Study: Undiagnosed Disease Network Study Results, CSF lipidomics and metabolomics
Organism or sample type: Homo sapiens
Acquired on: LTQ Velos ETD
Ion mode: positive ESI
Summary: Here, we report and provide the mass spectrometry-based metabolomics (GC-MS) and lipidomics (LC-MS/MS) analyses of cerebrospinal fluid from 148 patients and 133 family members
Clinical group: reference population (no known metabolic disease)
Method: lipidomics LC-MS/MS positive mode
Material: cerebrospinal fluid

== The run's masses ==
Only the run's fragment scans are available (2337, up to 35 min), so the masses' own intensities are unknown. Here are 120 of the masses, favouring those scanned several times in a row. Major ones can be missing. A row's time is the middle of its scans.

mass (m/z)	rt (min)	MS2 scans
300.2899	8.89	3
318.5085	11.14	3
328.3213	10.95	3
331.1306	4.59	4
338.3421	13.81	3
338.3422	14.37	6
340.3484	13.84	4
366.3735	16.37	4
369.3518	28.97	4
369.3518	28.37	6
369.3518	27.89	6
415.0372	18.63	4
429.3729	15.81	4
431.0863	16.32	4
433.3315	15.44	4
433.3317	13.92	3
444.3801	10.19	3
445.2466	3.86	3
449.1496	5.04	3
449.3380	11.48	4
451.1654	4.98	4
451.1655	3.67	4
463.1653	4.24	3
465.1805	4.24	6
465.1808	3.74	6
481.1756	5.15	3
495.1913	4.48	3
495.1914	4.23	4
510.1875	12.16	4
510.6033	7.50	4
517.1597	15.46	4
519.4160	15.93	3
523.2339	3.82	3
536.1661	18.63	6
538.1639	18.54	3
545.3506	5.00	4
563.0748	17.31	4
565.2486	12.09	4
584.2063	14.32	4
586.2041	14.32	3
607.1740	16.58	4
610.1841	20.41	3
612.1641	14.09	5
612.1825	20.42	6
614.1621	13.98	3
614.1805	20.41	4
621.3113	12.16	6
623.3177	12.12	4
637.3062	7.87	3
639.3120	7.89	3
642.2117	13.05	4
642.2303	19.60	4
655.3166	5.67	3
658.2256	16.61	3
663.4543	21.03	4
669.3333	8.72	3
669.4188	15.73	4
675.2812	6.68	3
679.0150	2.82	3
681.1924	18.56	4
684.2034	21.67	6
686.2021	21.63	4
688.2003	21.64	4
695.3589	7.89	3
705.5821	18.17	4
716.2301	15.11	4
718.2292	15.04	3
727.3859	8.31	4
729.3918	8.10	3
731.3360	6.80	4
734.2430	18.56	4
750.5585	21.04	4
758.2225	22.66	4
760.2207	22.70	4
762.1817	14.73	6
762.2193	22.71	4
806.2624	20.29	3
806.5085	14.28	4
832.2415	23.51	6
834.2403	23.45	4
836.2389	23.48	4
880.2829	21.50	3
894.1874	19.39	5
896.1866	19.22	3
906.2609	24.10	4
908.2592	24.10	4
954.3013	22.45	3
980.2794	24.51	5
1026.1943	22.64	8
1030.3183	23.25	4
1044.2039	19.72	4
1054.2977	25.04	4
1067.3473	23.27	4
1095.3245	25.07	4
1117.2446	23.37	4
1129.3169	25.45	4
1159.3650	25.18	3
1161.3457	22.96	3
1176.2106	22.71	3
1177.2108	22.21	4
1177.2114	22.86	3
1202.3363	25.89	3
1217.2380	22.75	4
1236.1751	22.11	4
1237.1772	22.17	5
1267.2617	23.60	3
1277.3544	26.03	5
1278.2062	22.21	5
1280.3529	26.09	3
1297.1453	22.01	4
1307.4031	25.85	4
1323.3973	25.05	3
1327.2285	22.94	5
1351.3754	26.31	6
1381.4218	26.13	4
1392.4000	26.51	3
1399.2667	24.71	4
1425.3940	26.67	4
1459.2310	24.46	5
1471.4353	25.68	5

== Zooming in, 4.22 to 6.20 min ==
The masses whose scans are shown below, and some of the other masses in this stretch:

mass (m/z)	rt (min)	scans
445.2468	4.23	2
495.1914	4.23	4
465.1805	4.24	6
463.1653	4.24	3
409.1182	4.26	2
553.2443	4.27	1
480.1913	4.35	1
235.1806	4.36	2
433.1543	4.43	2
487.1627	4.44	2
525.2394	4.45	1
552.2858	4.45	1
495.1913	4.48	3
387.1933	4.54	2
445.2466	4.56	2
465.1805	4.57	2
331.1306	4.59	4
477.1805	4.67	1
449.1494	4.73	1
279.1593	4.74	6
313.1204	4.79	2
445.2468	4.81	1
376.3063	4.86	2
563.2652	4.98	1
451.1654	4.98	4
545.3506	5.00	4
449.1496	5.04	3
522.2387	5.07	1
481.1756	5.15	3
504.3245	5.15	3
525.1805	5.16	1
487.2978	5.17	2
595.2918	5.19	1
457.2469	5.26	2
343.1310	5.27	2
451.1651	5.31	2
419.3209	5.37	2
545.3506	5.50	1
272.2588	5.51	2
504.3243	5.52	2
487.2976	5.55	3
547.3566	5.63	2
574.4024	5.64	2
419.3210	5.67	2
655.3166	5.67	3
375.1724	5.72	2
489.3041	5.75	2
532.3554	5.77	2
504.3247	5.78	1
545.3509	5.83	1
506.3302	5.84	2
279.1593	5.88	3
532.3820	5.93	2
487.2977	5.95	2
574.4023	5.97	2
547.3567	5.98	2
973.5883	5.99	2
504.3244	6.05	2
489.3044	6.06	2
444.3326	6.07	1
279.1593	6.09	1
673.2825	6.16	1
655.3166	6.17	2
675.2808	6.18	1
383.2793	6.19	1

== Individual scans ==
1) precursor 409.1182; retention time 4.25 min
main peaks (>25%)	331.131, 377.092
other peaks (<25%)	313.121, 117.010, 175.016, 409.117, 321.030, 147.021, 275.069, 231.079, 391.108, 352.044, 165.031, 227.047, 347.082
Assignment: Likely metal adduct ion.

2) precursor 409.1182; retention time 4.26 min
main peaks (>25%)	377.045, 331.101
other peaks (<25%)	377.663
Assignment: Likely metal adduct ion. This scan alone may not settle the call.

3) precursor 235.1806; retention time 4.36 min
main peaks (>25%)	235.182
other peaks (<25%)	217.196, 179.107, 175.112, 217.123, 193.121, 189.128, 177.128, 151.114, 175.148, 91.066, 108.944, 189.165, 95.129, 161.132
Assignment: Ion formula probably C14H23N2O+. This scan alone may not settle the call.

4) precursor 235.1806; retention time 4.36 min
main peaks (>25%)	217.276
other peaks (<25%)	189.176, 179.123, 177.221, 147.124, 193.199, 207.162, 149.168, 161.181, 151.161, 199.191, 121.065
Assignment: Ion formula probably C14H23N2O+. This scan alone may not settle the call. Some main peaks are unassigned, so the spectrum may be mixed.

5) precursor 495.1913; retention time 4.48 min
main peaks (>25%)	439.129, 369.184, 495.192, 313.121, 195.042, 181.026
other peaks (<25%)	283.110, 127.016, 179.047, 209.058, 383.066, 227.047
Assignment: Losses from the precursor: C4H8 to 439.129. Candidate ion formulas, none certain: C21H37O9P2+, score 0.84. Top candidate: [M+H]+ of C21H36O9P2. Assuming C21H37O9P2+: peaks explained: 439.129 C17H29O9P2+, 383.066 C13H21O9P2+, 369.184 C19H30O5P+, 313.121 C15H22O5P+, 283.110 C14H20O4P+, 227.047 C10H12O4P+, 209.058 C7H14O5P+, 195.042 C6H12O5P+, 181.026 C5H10O5P+, 179.047 C6H12O4P+, 127.016 C2H8O4P+.

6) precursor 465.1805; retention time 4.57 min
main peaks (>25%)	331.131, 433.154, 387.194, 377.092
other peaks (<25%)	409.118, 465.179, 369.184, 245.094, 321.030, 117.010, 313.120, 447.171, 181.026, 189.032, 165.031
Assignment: Losses from the precursor: CH4O to 433.154, C4H8 to 409.118. Candidate ion formulas, none certain: C20H35O8P2+, score 0.80. Top candidate: [M+H]+ of C20H34O8P2. Assuming C20H35O8P2+: fragments: 447.171 C20H33O7P2+, 433.154 C19H31O7P2+, 409.118 C16H27O8P2+, 377.092 C15H23O7P2+, 369.184 C19H30O5P+, 321.030 C11H15O7P2+, 313.120 C15H22O5P+, 245.094 C11H18O4P+, 181.026 C5H10O5P+.

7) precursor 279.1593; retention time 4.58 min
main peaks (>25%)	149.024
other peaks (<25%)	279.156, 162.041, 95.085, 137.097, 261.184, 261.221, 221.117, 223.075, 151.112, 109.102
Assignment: Ion C16H23O4+, likely [M+H]+ of C16H22O4; structure open. Class: Benzene and substituted derivatives.
Assigned peaks:
- 95.085: C7H11+
- 109.102: C8H13+
- 137.097: C9H13O+
- 149.024: C8H5O3+
- 151.112: C10H15O+
- 221.117: C13H17O3+

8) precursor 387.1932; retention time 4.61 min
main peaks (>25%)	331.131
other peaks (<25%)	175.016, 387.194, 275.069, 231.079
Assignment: Losses from the precursor: C4H8 to 331.131. Candidate ion formulas, none certain: C19H32O6P+, score 0.48.

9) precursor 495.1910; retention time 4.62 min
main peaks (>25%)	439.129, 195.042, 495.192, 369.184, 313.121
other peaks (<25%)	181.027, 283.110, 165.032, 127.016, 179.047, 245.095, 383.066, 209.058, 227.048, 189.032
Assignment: Losses from the precursor: C4H8 to 439.129. Candidate ion formulas, none certain: C21H37O9P2+, score 0.82. Top candidate: [M+H]+ of C21H36O9P2. Assuming C21H37O9P2+: assigned product ions: 439.129 C17H29O9P2+, 383.066 C13H21O9P2+, 369.184 C19H30O5P+, 313.121 C15H22O5P+, 283.110 C14H20O4P+, 245.095 C11H18O4P+, 227.048 C10H12O4P+, 209.058 C7H14O5P+, 195.042 C6H12O5P+, 181.027 C5H10O5P+, 179.047 C6H12O4P+, 165.032 C5H10O4P+, 127.016 C2H8O4P+.

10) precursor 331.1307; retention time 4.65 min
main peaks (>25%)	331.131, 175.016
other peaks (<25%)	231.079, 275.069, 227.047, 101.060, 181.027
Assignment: Ion formula probably C15H24O6P+.
Ranked candidates for C15H23O6P [M+H]+:
- CCCCOP(=O)(OCC1(CO)COC1)Oc1ccccc1 (in silico) 0.15
- other 0.85
Assigned peaks:
- 101.060: C5H9O2+
- 175.016: C6H8O4P+
- 227.047: C10H12O4P+
- 231.079: C10H16O4P+
- 275.069: C11H16O6P+
- 331.131: precursor

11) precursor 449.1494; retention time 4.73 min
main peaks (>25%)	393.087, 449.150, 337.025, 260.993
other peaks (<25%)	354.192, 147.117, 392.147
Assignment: Losses from the precursor: C4H8 to 393.087. Small ions: 147.117 C11H15+.

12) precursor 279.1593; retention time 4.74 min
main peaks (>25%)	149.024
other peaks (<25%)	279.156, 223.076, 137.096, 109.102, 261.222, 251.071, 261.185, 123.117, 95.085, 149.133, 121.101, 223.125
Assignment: Ion C16H23O4+, likely [M+H]+ of C16H22O4; structure open.
Assigned peaks:
- 95.085: C7H11+
- 109.102: C8H13+
- 123.117: C9H15+
- 137.096: C9H13O+
- 149.024: C8H5O3+
- 279.156: precursor

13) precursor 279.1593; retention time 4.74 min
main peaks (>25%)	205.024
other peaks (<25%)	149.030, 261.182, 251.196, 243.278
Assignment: Composition C16H23O4+; not identified further. This scan alone may not settle the call. Some main peaks are unassigned, so the spectrum may be mixed.

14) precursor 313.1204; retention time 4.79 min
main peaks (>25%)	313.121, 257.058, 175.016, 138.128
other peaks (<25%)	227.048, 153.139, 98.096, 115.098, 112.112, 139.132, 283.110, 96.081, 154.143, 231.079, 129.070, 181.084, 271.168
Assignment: Losses from the precursor: C4H8 to 257.058. Small ions: 153.139 C9H17N2+, 138.128 C9H16N+, 112.112 C7H14N+, 98.096 C6H12N+, 96.081 C6H10N+.

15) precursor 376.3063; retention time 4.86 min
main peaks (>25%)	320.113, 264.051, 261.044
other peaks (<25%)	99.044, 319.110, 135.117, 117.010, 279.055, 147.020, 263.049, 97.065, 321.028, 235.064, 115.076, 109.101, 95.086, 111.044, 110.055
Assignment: Ion formula probably C20H42NO5+. The call may need more than this one scan. Some main peaks are unassigned, so the spectrum may be mixed.

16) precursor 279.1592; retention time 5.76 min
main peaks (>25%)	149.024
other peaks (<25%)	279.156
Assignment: [M+H]+ of C16H22O4; a weak lead is Dibutyl phthalate, CCCCOC(=O)c1ccccc1C(=O)OCCCC or something close to it.
Assigned peaks:
- 149.024: C8H5O3+

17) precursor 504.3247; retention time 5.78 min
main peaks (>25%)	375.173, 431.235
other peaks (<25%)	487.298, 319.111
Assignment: Ion formula probably C29H47NO4P+.
Ranked candidates for C29H43O4P [M+NH4]+:
- CC(C)(C)c1cc2c(c(C(C)(C)C)c1)OP(=O)(O)Oc1c(cc(C(C)(C)C)cc1C(C)(C)C)C2 0.47
- other 0.53
Assigned peaks:
- 319.111: C17H20O4P+
- 375.173: C21H28O4P+
- 431.235: C25H36O4P+
- 487.298: C29H44O4P+

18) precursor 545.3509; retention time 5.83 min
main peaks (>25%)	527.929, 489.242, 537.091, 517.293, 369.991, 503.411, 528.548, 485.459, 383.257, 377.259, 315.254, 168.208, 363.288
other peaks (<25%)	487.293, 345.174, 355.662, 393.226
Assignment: Ion formula probably C31H50N2O4P+. This ion alone may not settle the call. Some main peaks are unassigned, so the spectrum may be mixed.

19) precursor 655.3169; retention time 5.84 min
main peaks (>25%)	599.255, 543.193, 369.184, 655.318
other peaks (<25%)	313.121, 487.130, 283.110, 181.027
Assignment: Losses from the precursor: C4H8 to 599.255. Candidate ion formulas, none certain: C33H53O9P2+, score 0.26.

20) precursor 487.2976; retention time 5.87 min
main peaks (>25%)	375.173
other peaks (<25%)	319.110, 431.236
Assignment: Tentatively CC(C)(C)c1cc2c(c(C(C)(C)C)c1)OP(=O)(O)Oc1c(cc(C(C)(C)C)cc1C(C)(C)C)C2 (C29H43O4P, [M+H]+). Class: Organic phosphoric acids and derivatives.
Ranked candidates for C29H43O4P [M+H]+:
- CC(C)(C)c1cc2c(c(C(C)(C)C)c1)OP(=O)(O)Oc1c(cc(C(C)(C)C)cc1C(C)(C)C)C2 0.54
- CC(C)(C)c1ccc2c(C(C)(C)C)c1Cc1c(C(C)(C)C)ccc(c1C(C)(C)C)OP(=O)(O)O2 0.04
- COP1(=O)Oc2c(cc(C(C)(C)C)cc2C(C)(C)C)-c2cc(C(C)(C)C)cc(C(C)(C)C)c2O1 0.04
- CC(C)(C)c1cc2c(c(C(C)(C)C)c1)Cc1c(cc(C(C)(C)C)cc1C(C)(C)C)OP(=O)(O)O2 0.04
- other 0.34
Assigned peaks:
- 319.110: C17H20O4P+
- 375.173: C21H28O4P+
- 431.236: C25H36O4P+

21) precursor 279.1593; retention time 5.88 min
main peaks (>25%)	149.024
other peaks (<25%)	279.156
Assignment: [M+H]+ of C16H22O4; a weak lead is Dibutyl phthalate, CCCCOC(=O)c1ccccc1C(=O)OCCCC or something close to it. Class: Benzene and substituted derivatives.
Assigned peaks:
- 149.024: C8H5O3+
- 279.156: precursor

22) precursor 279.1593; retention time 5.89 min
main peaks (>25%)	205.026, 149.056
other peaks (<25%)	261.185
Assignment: Composition C16H23O4+; not identified further. This scan alone may not settle the call. Some main peaks are unassigned, so the spectrum may be mixed.

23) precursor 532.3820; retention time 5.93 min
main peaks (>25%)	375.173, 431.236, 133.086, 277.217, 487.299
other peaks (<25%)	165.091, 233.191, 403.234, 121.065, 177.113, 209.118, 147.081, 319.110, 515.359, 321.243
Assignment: Small ions: 165.091 C10H13O2+, 133.086 C6H13O3+, 121.065 C8H9O+. Often a marker: 133.086 (polyethylene glycol unit); isomers are possible.

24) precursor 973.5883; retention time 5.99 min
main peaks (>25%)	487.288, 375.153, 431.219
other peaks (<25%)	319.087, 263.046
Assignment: Comes out with scan 20, and together they fit one molecule, C29H43O4P, as [M+H]+ there and [2M+H]+ here. So this ion is probably C58H87O8P2+.
Assigned peaks:
- 319.087: C13H21O5P2+

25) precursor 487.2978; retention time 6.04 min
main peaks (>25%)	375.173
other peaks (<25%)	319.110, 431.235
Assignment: Tentatively CC(C)(C)c1cc2c(c(C(C)(C)C)c1)OP(=O)(O)Oc1c(cc(C(C)(C)C)cc1C(C)(C)C)C2 (C29H43O4P, [M+H]+). Class: Organic phosphoric acids and derivatives.
Ranked candidates for C29H43O4P [M+H]+:
- CC(C)(C)c1cc2c(c(C(C)(C)C)c1)OP(=O)(O)Oc1c(cc(C(C)(C)C)cc1C(C)(C)C)C2 0.54
- CC(C)(C)c1ccc2c(C(C)(C)C)c1Cc1c(C(C)(C)C)ccc(c1C(C)(C)C)OP(=O)(O)O2 0.04
- COP1(=O)Oc2c(cc(C(C)(C)C)cc2C(C)(C)C)-c2cc(C(C)(C)C)cc(C(C)(C)C)c2O1 0.04
- CC(C)(C)c1cc2c(c(C(C)(C)C)c1)Cc1c(cc(C(C)(C)C)cc1C(C)(C)C)OP(=O)(O)O2 0.04
- other 0.34
Assigned peaks:
- 319.110: C17H20O4P+
- 375.173: C21H28O4P+
- 431.235: C25H36O4P+

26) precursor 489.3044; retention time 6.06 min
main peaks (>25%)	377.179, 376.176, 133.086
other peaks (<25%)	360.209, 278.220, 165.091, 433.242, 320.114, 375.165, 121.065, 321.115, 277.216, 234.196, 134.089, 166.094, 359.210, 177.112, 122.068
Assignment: Ion formula probably C29H44O4P+. The selected precursor is its M+2 isotope peak.

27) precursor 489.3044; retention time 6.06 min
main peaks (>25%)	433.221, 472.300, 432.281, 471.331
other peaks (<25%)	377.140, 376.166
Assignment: Ion formula probably C29H44O4P+. The selected precursor is its M+2 isotope peak.

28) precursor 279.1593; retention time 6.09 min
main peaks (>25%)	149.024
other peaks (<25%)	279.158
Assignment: Ion C16H23O4+, likely [M+H]+ of C16H22O4; structure open.
Assigned peaks:
- 149.024: C8H5O3+
- 279.158: precursor

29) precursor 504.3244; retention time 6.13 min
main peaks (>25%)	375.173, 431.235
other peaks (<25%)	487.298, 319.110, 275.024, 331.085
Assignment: Ion formula probably C29H47NO4P+.
Ranked candidates for C29H43O4P [M+NH4]+:
- CC(C)(C)c1cc2c(c(C(C)(C)C)c1)OP(=O)(O)Oc1c(cc(C(C)(C)C)cc1C(C)(C)C)C2 0.47
- other 0.53
Assigned peaks:
- 319.110: C17H20O4P+
- 375.173: C21H28O4P+
- 431.235: C25H36O4P+
- 487.298: C29H44O4P+

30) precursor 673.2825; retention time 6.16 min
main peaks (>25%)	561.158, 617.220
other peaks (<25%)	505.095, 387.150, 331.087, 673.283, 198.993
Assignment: Losses from the precursor: C4H8 to 617.220. Candidate ion formulas, none certain: C33H46NaO13+, score 0.15.

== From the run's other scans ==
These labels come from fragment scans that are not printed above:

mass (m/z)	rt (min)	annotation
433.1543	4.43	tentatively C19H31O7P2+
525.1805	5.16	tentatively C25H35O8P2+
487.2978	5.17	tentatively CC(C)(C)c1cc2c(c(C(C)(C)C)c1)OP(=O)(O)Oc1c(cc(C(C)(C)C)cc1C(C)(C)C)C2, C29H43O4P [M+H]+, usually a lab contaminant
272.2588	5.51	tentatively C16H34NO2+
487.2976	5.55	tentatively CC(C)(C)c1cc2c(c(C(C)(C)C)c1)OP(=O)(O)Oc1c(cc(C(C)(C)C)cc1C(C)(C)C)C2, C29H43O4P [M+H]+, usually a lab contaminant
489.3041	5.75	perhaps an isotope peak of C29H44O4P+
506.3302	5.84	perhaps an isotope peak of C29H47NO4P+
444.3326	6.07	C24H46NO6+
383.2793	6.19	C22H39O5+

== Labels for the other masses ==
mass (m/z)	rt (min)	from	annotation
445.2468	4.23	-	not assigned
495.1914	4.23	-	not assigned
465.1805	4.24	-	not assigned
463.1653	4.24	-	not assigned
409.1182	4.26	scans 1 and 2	probably a metal adduct ion
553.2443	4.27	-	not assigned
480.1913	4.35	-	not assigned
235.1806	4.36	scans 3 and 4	tentatively C14H23N2O+
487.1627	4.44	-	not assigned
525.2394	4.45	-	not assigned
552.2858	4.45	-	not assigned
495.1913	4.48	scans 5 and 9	not assigned
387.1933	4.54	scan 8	not assigned
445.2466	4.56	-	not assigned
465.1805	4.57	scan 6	not assigned
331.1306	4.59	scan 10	tentatively C15H24O6P+
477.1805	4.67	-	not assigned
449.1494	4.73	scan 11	not assigned
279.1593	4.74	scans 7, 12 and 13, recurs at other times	probably C16H22O4 [M+H]+ (perhaps background, or a peak's tail)
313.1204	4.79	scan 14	not assigned
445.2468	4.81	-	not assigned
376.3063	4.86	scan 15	tentatively C20H42NO5+ (the spectrum may be mixed)
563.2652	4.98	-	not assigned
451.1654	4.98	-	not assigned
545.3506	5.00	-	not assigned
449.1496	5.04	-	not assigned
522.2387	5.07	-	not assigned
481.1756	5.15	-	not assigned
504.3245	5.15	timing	probably [M+NH4]+ of the molecule that gives 487.2978 (C29H43O4P), usually a lab contaminant
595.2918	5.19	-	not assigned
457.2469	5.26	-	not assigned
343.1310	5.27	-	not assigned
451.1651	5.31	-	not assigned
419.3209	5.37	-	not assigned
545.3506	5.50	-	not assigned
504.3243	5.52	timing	probably [M+NH4]+ of the molecule that gives 487.2976 (C29H43O4P), usually a lab contaminant
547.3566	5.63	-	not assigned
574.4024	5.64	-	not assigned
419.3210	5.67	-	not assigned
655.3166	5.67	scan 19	not assigned
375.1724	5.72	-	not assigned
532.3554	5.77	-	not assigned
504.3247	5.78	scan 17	tentatively C29H47NO4P+
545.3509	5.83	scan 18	tentatively C31H50N2O4P+ (the spectrum may be mixed)
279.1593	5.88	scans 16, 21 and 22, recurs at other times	tentatively Dibutyl phthalate or an isomer, C16H22O4 [M+H]+, usually a lab contaminant (perhaps background, or a peak's tail)
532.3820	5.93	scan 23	not assigned
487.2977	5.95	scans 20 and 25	tentatively CC(C)(C)c1cc2c(c(C(C)(C)C)c1)OP(=O)(O)Oc1c(cc(C(C)(C)C)cc1C(C)(C)C)C2, C29H43O4P [M+H]+, usually a lab contaminant
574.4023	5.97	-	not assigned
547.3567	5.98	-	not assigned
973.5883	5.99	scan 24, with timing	probably [2M+H]+ of the molecule that gives 487.2977 (C29H43O4P), usually a lab contaminant
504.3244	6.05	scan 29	tentatively C29H47NO4P+
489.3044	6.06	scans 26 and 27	perhaps an isotope peak of C29H44O4P+
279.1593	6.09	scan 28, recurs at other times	probably C16H22O4 [M+H]+ (perhaps background, or a peak's tail)
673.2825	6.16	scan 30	not assigned
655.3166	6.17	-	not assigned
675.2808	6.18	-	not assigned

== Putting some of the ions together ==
- At 5.17 min, 2 masses probably come from one molecule, tentatively CC(C)(C)c1cc2c(c(C(C)(C)C)c1)OP(=O)(O)Oc1c(cc(C(C)(C)C)cc1C(C)(C)C)C2 (C29H43O4P), usually a lab contaminant: 487.2978 [M+H]+ and 504.3245 [M+NH4]+.
- At 5.55 min, 2 masses probably come from one molecule, tentatively CC(C)(C)c1cc2c(c(C(C)(C)C)c1)OP(=O)(O)Oc1c(cc(C(C)(C)C)cc1C(C)(C)C)C2 (C29H43O4P), usually a lab contaminant: 487.2976 [M+H]+ and 504.3243 [M+NH4]+.
- At 5.95 min, 2 masses probably come from one molecule, tentatively CC(C)(C)c1cc2c(c(C(C)(C)C)c1)OP(=O)(O)Oc1c(cc(C(C)(C)C)cc1C(C)(C)C)C2 (C29H43O4P), usually a lab contaminant: 487.2977 [M+H]+ and 973.5883 [2M+H]+.